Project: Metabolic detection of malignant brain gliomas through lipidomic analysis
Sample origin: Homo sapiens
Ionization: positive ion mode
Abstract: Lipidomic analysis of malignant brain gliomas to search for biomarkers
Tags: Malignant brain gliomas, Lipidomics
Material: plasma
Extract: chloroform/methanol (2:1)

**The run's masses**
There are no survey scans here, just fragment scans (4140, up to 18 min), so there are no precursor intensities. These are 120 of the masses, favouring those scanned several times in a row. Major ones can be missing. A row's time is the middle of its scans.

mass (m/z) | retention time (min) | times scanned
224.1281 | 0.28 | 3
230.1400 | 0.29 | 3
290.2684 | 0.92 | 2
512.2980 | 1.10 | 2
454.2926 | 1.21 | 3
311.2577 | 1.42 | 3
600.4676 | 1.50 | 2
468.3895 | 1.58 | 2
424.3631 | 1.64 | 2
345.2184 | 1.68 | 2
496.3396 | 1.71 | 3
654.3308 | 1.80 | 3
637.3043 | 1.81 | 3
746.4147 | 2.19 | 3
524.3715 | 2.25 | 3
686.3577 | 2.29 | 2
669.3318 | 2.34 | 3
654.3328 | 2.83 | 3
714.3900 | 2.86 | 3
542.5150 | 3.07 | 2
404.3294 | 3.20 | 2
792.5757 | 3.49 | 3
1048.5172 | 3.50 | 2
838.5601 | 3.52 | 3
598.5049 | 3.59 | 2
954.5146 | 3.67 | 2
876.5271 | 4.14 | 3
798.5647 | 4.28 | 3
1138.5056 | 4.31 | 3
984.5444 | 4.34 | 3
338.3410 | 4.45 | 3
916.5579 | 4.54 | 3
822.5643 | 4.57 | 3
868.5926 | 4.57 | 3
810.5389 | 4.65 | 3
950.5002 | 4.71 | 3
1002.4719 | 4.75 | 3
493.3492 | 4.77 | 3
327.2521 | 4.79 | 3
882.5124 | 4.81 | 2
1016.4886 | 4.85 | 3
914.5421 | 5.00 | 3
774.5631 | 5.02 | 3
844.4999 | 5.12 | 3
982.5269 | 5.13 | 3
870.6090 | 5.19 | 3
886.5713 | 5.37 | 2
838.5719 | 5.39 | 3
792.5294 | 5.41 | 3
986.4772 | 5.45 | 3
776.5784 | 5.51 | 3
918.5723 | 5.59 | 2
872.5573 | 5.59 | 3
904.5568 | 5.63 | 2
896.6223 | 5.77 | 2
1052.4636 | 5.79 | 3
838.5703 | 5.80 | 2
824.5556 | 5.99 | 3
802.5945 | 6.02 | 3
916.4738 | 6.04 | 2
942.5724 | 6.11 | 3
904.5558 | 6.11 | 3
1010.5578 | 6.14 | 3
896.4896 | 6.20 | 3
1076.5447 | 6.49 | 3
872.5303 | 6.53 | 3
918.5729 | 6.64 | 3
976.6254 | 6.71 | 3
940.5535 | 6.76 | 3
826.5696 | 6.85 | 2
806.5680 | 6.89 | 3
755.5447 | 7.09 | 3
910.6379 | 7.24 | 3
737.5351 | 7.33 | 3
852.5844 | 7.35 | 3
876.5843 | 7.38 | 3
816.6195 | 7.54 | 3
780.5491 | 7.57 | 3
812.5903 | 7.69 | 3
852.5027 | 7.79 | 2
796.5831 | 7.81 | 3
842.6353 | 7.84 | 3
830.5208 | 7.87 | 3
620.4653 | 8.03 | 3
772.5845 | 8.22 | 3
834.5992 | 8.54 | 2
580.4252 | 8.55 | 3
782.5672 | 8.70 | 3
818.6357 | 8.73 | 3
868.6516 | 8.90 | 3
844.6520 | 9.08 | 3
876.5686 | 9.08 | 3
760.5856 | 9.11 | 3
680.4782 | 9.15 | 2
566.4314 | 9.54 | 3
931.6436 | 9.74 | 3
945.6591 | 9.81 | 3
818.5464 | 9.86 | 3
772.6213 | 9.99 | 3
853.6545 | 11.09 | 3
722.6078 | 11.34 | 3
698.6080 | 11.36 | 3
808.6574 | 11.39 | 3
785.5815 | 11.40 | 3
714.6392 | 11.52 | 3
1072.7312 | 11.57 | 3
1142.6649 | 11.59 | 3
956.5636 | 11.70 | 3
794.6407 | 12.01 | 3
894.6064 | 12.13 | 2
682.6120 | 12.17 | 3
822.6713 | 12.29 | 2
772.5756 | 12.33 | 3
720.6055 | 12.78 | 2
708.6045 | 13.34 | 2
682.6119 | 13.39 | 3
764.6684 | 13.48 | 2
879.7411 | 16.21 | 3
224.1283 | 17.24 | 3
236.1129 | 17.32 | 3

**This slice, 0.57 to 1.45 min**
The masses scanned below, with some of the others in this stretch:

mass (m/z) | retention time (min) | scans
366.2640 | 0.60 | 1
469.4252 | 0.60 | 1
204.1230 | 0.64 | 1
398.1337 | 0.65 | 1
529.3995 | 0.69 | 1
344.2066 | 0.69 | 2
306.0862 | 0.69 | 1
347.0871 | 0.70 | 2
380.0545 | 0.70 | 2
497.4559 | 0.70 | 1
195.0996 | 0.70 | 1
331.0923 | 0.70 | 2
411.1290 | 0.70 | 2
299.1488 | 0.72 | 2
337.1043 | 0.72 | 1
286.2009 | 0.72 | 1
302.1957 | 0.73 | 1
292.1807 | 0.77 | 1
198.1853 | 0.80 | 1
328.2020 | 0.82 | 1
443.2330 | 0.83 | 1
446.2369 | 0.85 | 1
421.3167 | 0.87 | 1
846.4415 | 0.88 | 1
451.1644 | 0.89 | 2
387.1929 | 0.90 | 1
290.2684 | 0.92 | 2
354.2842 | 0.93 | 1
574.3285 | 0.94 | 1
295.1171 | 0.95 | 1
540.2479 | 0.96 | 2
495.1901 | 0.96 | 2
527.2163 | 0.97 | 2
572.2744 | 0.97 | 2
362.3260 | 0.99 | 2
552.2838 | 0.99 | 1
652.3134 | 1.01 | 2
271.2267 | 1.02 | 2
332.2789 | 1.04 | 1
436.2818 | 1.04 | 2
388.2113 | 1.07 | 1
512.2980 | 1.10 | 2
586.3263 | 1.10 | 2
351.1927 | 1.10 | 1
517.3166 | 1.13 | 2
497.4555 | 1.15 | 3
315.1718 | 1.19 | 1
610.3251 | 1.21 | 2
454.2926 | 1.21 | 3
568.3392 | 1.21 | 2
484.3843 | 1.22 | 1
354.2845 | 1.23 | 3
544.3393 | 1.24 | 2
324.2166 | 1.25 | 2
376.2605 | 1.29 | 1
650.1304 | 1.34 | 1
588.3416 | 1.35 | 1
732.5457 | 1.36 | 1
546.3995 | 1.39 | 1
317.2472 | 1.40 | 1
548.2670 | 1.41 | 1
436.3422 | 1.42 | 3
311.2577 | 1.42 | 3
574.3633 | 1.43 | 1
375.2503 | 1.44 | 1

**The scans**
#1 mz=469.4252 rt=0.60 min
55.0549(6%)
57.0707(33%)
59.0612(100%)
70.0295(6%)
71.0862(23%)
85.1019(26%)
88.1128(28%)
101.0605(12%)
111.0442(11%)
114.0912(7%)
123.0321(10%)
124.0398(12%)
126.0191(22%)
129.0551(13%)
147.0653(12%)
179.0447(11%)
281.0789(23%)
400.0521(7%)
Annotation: Low-mass fragments fit 126.0191 C5H4NO3+, 88.1128 C5H14N+, 85.1019 C6H13+, 71.0862 C5H11+, 70.0295 C3H4NO+, 59.0612 C2H7N2+, 57.0707 C4H9+, 55.0549 C4H7+.

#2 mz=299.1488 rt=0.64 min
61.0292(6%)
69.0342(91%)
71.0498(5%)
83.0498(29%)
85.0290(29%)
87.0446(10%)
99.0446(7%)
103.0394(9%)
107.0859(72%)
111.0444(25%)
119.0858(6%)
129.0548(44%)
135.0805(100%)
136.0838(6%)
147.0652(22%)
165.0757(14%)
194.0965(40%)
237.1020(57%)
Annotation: C15H23O6+; most likely C15H22O6 as [M+H]+. No structure assigned.
Peaks: 165.0757: C6H13O5+; 147.0652: C6H11O4+; 135.0805: C9H11O+; 129.0548: C6H9O3+; 119.0858: C9H11+; 111.0444: C6H7O2+; 107.0859: C8H11+; 103.0394: C4H7O3+; 99.0446: C5H7O2+; 87.0446: C4H7O2+; 85.0290: C4H5O2+; 83.0498: C5H7O+; 71.0498: C4H7O+; 69.0342: C4H5O+; 61.0292: C2H5O2+
Chance of each structure for C15H22O6 [M+H]+: Cc1ccc(C2OCC(O)C(C(O)C(O)CO)O2)cc1C, p=0.14; Cc1ccc(C2OC(CO)C(O)C(C(O)CO)O2)cc1C, p=0.11; Cc1ccc(C2OCC(O)C(C(O)C(O)CO)O2)c(C)c1, p=0.05; something else, p=0.70

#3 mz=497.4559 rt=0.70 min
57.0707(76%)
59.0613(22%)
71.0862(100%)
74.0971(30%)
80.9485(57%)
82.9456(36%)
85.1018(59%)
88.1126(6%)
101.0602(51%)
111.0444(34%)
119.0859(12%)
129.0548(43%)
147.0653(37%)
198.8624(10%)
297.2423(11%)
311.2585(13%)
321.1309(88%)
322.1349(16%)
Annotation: Composition C31H61O4+; not identified further. Likely class: Fatty Acyls.
Peaks: 311.2585: C19H35O3+; 297.2423: C18H33O3+; 147.0653: C6H11O4+; 129.0548: C6H9O3+; 119.0859: C9H11+; 111.0444: C6H7O2+; 101.0602: C5H9O2+; 85.1018: C6H13+; 71.0862: C5H11+; 57.0707: C4H9+

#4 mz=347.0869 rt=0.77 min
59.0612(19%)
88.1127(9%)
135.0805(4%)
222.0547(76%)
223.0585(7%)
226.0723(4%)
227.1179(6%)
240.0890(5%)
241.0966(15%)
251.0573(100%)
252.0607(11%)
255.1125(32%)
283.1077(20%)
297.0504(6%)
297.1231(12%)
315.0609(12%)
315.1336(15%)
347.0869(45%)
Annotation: [M+H]+ of C16H14N2O7; a weak lead is COC(=O)c1c(C)nc(CO)c(C(=O)O)c1-c1ccccc1[N+](=O)[O-] or something close to it. This scan alone may not settle the call.
Peaks: 347.0869: C16H15N2O7+ (precursor); 315.0609: C15H11N2O6+ (CH4O lost); 297.0504: C15H9N2O5+; 251.0573: C12H11O6+ (C4H4N2O lost); 241.0966: C14H13N2O2+; 226.0723: C10H12NO5+; 222.0547: C14H8NO2+; 135.0805: C9H11O+; 59.0612: C2H7N2+
Chance of each structure for C16H14N2O7 [M+H]+: COC(=O)c1c(C)nc(CO)c(C(=O)O)c1-c1ccccc1[N+](=O)[O-], p=0.28; COC(=O)c1c(C)nc(CO)c(C(=O)O)c1-c1cccc([N+](=O)[O-])c1 (in silico), p=0.03; something else, p=0.69

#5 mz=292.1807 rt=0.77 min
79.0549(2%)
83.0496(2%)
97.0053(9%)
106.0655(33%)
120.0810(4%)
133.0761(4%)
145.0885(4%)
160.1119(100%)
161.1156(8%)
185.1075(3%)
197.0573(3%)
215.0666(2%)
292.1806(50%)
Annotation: Composition C19H22N3+; not identified further.
Peaks: 292.1806: C19H22N3+ (precursor); 160.1119: C11H14N+; 120.0810: C8H10N+; 106.0655: C7H8N+

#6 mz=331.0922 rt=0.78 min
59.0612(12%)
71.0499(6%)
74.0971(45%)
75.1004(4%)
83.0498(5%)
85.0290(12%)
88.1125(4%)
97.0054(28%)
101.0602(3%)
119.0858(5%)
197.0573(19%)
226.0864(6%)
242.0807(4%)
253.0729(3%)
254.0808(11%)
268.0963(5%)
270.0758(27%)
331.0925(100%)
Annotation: Low-mass fragments fit 119.0858 C9H11+, 88.1125 C5H14N+, 85.0290 C4H5O2+, 74.0971 C4H12N+, 71.0499 C4H7O+, 59.0612 C2H7N2+.

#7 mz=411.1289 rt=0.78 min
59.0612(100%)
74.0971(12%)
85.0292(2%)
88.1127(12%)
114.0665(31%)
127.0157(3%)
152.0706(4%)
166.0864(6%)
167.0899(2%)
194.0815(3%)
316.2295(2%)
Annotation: Candidate ion formulas, none certain: C20H19N4O6+ 0.12. Low-mass fragments fit 88.1127 C5H14N+, 74.0971 C4H12N+, 59.0612 C2H7N2+.

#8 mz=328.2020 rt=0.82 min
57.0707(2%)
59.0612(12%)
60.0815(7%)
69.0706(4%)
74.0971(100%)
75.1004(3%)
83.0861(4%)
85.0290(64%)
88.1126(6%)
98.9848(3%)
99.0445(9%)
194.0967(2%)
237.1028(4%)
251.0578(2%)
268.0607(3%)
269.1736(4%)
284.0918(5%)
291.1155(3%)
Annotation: Candidate ion formulas, none certain: C19H26N3O2+ 0.57. If right, neutral C19H25N3O2, [M+H]+. Under C19H26N3O2+: assigned ions: 99.0445 C5H7O2+, 88.1126 C5H14N+, 85.0290 C4H5O2+, 83.0861 C6H11+, 74.0971 C4H12N+, 60.0815 C3H10N+, 59.0612 C2H7N2+.

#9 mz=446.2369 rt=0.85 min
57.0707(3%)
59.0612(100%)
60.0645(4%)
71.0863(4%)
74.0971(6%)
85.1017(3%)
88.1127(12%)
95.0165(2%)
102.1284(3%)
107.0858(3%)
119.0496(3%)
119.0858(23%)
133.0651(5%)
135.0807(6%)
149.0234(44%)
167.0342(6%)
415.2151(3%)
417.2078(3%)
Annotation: Low-mass fragments fit 119.0858 C9H11+, 88.1127 C5H14N+, 74.0971 C4H12N+, 59.0612 C2H7N2+.

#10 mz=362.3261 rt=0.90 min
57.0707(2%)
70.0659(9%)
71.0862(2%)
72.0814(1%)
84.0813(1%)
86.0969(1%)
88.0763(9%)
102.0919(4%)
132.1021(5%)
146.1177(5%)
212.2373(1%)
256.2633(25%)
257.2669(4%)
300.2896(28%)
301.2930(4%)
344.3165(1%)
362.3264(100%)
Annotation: Composition C20H44NO4+; not identified further.
Peaks: 362.3264: C20H44NO4+ (precursor); 344.3165: C20H42NO3+ (H2O lost); 300.2896: C18H38NO2+ (C2H6O2 lost); 256.2633: C16H34NO+; 212.2373: C14H30N+; 146.1177: C7H16NO2+; 132.1021: C6H14NO2+; 102.0919: C5H12NO+; 88.0763: C4H10NO+; 86.0969: C5H12N+; 84.0813: C5H10N+; 71.0862: C5H11+; 70.0659: C4H8N+; 57.0707: C4H9+

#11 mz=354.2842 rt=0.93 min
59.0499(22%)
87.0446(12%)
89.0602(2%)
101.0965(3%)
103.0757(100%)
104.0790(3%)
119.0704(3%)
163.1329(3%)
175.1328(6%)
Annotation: C17H40NO6+; most likely C17H36O6 as [M+NH4]+. No structure assigned.
Peaks: 175.1328: C9H19O3+; 103.0757: C5H11O2+; 87.0446: C4H7O2+; 59.0499: C3H7O+
Chance of each structure for C17H36O6 [M+NH4]+: CCCCOCCOCCOCOCCOCCOCCCC, p=0.42; something else, p=0.58

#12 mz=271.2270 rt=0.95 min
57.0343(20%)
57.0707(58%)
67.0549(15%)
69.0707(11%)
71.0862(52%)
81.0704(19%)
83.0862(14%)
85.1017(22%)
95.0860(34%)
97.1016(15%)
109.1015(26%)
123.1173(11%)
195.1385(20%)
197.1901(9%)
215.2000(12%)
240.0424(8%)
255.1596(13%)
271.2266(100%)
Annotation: Composition C16H31O3+; not identified further. Likely class: Glycerolipids.
Peaks: 271.2266: C16H31O3+ (precursor); 215.2000: C13H27O2+ (C3H4O lost); 197.1901: C13H25O+ (C3H6O2 lost); 123.1173: C9H15+; 109.1015: C8H13+; 97.1016: C7H13+; 95.0860: C7H11+; 85.1017: C6H13+; 83.0862: C6H11+; 81.0704: C6H9+; 71.0862: C5H11+; 69.0707: C5H9+; 67.0549: C5H7+; 57.0707: C4H9+; 57.0343: C3H5O+

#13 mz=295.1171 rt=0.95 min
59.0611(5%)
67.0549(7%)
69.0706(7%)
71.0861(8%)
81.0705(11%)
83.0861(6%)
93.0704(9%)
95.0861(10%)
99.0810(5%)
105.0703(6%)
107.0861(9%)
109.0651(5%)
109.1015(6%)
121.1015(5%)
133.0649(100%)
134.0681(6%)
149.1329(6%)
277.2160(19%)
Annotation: C15H19O6+; most likely C15H18O6 as [M+H]+. No structure assigned.
Peaks: 149.1329: C11H17+; 133.0649: C9H9O+; 121.1015: C9H13+; 109.1015: C8H13+; 109.0651: C7H9O+; 107.0861: C8H11+; 105.0703: C8H9+; 99.0810: C6H11O+; 95.0861: C7H11+; 93.0704: C7H9+; 83.0861: C6H11+; 81.0705: C6H9+; 71.0861: C5H11+; 69.0706: C5H9+; 67.0549: C5H7+

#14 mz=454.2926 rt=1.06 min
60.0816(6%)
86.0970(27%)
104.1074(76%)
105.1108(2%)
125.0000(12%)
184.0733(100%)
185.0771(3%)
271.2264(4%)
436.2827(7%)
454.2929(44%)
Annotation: [M+H]+ of LPC 13:0, C21H44NO7P (rule-based lipid annotation). Branching and the place of the chain on the backbone are not determined.
Peaks: 454.2929: C21H45NO7P+ (precursor); 436.2827: C21H43NO6P+ (H2O lost); 125.0000: C2H6O4P+; 104.1074: C5H14NO+; 86.0970: C5H12N+; 60.0816: C3H10N+

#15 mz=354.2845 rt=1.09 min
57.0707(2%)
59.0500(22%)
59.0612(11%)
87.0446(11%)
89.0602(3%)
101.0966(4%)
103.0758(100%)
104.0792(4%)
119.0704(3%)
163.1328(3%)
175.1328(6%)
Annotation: C17H40NO6+; most likely C17H36O6 as [M+NH4]+. No structure assigned. Likely class: Organooxygen compounds.
Peaks: 175.1328: C9H19O3+; 103.0758: C5H11O2+; 87.0446: C4H7O2+; 59.0500: C3H7O+
Chance of each structure for C17H36O6 [M+NH4]+: CCCCOCCOCCOCOCCOCCOCCCC, p=0.42; something else, p=0.58

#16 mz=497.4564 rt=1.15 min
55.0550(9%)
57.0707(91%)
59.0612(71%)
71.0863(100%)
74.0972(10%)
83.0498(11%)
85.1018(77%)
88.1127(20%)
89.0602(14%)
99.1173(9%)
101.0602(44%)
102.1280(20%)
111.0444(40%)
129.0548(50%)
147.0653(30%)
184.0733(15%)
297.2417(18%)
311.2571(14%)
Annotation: Composition C31H61O4+; not identified further. Likely class: Fatty Acyls.
Peaks: 311.2571: C19H35O3+; 297.2417: C18H33O3+; 147.0653: C6H11O4+; 129.0548: C6H9O3+; 111.0444: C6H7O2+; 101.0602: C5H9O2+; 99.1173: C7H15+; 85.1018: C6H13+; 83.0498: C5H7O+; 71.0863: C5H11+; 57.0707: C4H9+; 55.0550: C4H7+

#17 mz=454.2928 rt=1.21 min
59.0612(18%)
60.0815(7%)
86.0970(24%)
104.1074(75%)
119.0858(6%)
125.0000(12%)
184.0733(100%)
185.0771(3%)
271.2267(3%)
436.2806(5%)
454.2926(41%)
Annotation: lysophosphatidylcholine; LPC 13:0; C21H44NO7P; [M+H]+. The spectrum gives chain length, not branching or attachment site.
Peaks: 454.2926: C21H45NO7P+ (precursor); 436.2806: C21H43NO6P+ (H2O lost); 125.0000: C2H6O4P+; 119.0858: C9H11+; 104.1074: C5H14NO+; 86.0970: C5H12N+; 60.0815: C3H10N+

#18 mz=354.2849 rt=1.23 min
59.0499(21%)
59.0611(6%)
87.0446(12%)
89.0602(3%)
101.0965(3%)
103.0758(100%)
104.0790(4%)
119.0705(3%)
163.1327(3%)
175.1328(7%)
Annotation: C17H40NO6+; most likely C17H36O6 as [M+NH4]+. No structure assigned. Likely class: Organooxygen compounds.
Peaks: 175.1328: C9H19O3+; 103.0758: C5H11O2+; 87.0446: C4H7O2+; 59.0499: C3H7O+
Chance of each structure for C17H36O6 [M+NH4]+: CCCCOCCOCCOCOCCOCCOCCCC, p=0.42; something else, p=0.58

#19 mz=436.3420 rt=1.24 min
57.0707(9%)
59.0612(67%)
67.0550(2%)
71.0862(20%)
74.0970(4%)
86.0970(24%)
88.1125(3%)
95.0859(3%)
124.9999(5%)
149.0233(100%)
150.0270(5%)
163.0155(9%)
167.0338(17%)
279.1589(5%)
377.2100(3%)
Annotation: Composition C26H46NO4+; not identified further. Likely class: Benzene and substituted derivatives.
Peaks: 279.1589: C16H23O4+; 167.0338: C8H7O4+; 149.0233: C8H5O3+; 71.0862: C5H11+; 57.0707: C4H9+

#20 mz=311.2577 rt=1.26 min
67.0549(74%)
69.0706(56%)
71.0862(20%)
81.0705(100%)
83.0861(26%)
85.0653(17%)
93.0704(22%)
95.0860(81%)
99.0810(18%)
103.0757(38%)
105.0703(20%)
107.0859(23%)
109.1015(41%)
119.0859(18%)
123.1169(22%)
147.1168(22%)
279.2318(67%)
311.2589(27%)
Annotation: Composition C19H35O3+; not identified further.
Peaks: 311.2589: C19H35O3+ (precursor); 279.2318: C18H31O2+ (CH4O lost); 147.1168: C11H15+; 123.1169: C9H15+; 119.0859: C9H11+; 109.1015: C8H13+; 107.0859: C8H11+; 105.0703: C8H9+; 103.0757: C5H11O2+; 99.0810: C6H11O+; 95.0860: C7H11+; 93.0704: C7H9+; 85.0653: C5H9O+; 83.0861: C6H11+; 81.0705: C6H9+; 71.0862: C5H11+; 69.0706: C5H9+; 67.0549: C5H7+

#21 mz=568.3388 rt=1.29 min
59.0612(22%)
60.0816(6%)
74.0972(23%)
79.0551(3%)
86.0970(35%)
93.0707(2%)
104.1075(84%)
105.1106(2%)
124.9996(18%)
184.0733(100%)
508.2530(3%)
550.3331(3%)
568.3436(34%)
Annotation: Level 3: LPC 22:6 | C30H50NO7P | [M+H]+. The chain is known only by its carbons and double bonds.
Peaks: 568.3436: C30H51NO7P+ (precursor); 124.9996: C2H6O4P+; 104.1075: C5H14NO+; 86.0970: C5H12N+; 74.0972: C4H12N+; 60.0816: C3H10N+

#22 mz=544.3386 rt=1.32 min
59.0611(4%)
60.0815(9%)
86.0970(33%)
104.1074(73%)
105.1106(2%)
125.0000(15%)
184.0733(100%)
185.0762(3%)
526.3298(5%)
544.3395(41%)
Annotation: lysophosphatidylcholine; LPC 20:4; C28H50NO7P; [M+H]+. The chain is known only by its carbons and double bonds.
Peaks: 544.3395: C28H51NO7P+ (precursor); 526.3298: C28H49NO6P+ (H2O lost); 125.0000: C2H6O4P+; 104.1074: C5H14NO+; 86.0970: C5H12N+; 60.0815: C3H10N+

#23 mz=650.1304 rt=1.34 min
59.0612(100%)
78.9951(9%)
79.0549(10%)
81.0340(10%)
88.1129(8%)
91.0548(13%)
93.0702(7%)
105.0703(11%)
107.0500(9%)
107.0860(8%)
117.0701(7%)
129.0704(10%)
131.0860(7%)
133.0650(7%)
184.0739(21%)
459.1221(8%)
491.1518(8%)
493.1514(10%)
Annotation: Low-mass fragments fit 131.0860 C10H11+, 129.0704 C10H9+, 117.0701 C9H9+, 107.0860 C8H11+, 105.0703 C8H9+, 93.0702 C7H9+, 91.0548 C7H7+, 88.1129 C5H14N+, 79.0549 C6H7+, 59.0612 C2H7N2+.

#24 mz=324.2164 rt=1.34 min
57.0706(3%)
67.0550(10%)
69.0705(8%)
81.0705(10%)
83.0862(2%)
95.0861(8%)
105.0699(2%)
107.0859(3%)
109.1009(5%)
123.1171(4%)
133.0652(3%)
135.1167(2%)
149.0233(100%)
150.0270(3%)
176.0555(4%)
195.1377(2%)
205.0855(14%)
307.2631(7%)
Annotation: C18H30NO4+; most likely C18H26O4 as [M+NH4]+. No structure assigned. Likely class: Benzene and substituted derivatives.
Peaks: 149.0233: C8H5O3+; 109.1009: C8H13+; 95.0861: C7H11+; 81.0705: C6H9+; 69.0705: C5H9+; 67.0550: C5H7+

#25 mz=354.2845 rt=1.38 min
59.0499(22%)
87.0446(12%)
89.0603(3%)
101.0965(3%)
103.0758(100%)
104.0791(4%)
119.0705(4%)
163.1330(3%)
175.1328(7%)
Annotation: C17H40NO6+; most likely C17H36O6 as [M+NH4]+. No structure assigned. Likely class: Organooxygen compounds.
Peaks: 175.1328: C9H19O3+; 103.0758: C5H11O2+; 87.0446: C4H7O2+; 59.0499: C3H7O+
Chance of each structure for C17H36O6 [M+NH4]+: CCCCOCCOCCOCOCCOCCOCCCC, p=0.42; something else, p=0.58

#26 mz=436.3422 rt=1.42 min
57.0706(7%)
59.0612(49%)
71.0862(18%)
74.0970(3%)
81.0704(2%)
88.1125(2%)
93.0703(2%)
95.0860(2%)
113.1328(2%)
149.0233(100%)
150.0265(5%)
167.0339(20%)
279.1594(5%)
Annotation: C26H46NO4+; most likely C26H42O4 as [M+NH4]+. No structure assigned. Likely class: Benzene and substituted derivatives.
Peaks: 279.1594: C16H23O4+; 167.0339: C8H7O4+; 149.0233: C8H5O3+; 71.0862: C5H11+; 57.0706: C4H9+

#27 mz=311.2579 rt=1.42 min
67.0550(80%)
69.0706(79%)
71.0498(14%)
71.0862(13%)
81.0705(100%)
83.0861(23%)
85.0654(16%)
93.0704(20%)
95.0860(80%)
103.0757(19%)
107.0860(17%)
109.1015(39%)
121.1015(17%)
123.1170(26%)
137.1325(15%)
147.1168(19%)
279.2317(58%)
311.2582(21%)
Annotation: Composition C19H35O3+; not identified further.
Peaks: 311.2582: C19H35O3+ (precursor); 279.2317: C18H31O2+ (CH4O lost); 147.1168: C11H15+; 137.1325: C10H17+; 123.1170: C9H15+; 121.1015: C9H13+; 109.1015: C8H13+; 107.0860: C8H11+; 103.0757: C5H11O2+; 95.0860: C7H11+; 93.0704: C7H9+; 85.0654: C5H9O+; 83.0861: C6H11+; 81.0705: C6H9+; 71.0862: C5H11+; 71.0498: C4H7O+; 69.0706: C5H9+; 67.0550: C5H7+

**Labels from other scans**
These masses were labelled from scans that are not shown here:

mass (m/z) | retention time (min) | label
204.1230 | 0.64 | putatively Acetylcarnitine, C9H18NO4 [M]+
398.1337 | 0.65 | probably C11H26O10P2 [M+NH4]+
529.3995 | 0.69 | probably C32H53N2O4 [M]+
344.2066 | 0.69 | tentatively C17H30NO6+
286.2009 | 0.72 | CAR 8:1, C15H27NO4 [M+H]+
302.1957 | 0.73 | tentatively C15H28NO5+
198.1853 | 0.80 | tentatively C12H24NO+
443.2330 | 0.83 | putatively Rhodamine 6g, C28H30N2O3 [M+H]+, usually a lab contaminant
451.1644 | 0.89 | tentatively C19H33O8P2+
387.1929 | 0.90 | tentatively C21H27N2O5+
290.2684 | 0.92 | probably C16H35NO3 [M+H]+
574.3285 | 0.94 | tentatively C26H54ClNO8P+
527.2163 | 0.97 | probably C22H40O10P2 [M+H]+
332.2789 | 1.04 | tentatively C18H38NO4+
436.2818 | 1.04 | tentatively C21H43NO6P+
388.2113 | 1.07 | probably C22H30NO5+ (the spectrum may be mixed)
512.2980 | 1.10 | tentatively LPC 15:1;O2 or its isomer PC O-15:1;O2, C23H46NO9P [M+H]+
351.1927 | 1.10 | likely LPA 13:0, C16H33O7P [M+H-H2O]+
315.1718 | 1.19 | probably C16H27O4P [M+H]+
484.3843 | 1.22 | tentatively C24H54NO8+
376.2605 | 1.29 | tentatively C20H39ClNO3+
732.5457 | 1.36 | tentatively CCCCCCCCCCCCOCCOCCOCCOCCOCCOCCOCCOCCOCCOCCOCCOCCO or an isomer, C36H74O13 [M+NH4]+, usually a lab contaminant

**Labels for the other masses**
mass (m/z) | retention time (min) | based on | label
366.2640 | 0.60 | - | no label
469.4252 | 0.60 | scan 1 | no label
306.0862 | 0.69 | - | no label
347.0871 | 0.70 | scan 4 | tentatively COC(=O)c1c(C)nc(CO)c(C(=O)O)c1-c1ccccc1[N+](=O)[O-] or an isomer, C16H14N2O7 [M+H]+
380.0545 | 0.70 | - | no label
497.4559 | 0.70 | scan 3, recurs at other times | C31H61O4+ (perhaps background, or a peak's tail)
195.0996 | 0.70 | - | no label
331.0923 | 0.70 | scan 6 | no label
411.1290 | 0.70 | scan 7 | no label
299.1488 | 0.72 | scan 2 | probably C15H22O6 [M+H]+
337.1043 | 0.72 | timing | probably [M+K]+ of the molecule that gives 299.1488 (C15H22O6)
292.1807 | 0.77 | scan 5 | C19H22N3+
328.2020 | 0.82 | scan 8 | no label
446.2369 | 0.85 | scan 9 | no label
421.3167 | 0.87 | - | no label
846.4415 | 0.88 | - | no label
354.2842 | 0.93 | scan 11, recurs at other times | probably C17H36O6 [M+NH4]+ (perhaps background, or a peak's tail)
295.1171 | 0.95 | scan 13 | probably C15H18O6 [M+H]+
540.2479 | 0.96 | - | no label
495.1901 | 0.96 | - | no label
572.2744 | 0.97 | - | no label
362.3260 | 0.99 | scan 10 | C20H44NO4+
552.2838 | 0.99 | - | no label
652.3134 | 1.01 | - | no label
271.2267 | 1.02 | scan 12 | C16H31O3+
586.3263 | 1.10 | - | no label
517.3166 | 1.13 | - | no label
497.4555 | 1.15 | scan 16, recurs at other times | C31H61O4+ (perhaps background, or a peak's tail)
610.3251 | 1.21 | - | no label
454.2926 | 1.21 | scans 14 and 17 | LPC 13:0, C21H44NO7P [M+H]+
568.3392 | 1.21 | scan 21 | LPC 22:6, C30H50NO7P [M+H]+
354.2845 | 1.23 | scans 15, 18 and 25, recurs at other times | probably C17H36O6 [M+NH4]+ (perhaps background, or a peak's tail)
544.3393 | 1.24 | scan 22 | LPC 20:4, C28H50NO7P [M+H]+
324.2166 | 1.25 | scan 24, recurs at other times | probably C18H26O4 [M+NH4]+ (perhaps background, or a peak's tail)
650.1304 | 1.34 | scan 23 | no label
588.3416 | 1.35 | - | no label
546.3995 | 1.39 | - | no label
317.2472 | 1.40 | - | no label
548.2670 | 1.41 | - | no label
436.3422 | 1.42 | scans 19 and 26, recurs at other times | probably C26H42O4 [M+NH4]+ (perhaps background, or a peak's tail)
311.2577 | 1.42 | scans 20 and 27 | C19H35O3+
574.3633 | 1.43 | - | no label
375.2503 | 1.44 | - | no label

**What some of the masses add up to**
- At 0.72 min, 2 masses probably come from one molecule, C15H22O6: 299.1488 [M+H]+ and 337.1043 [M+K]+.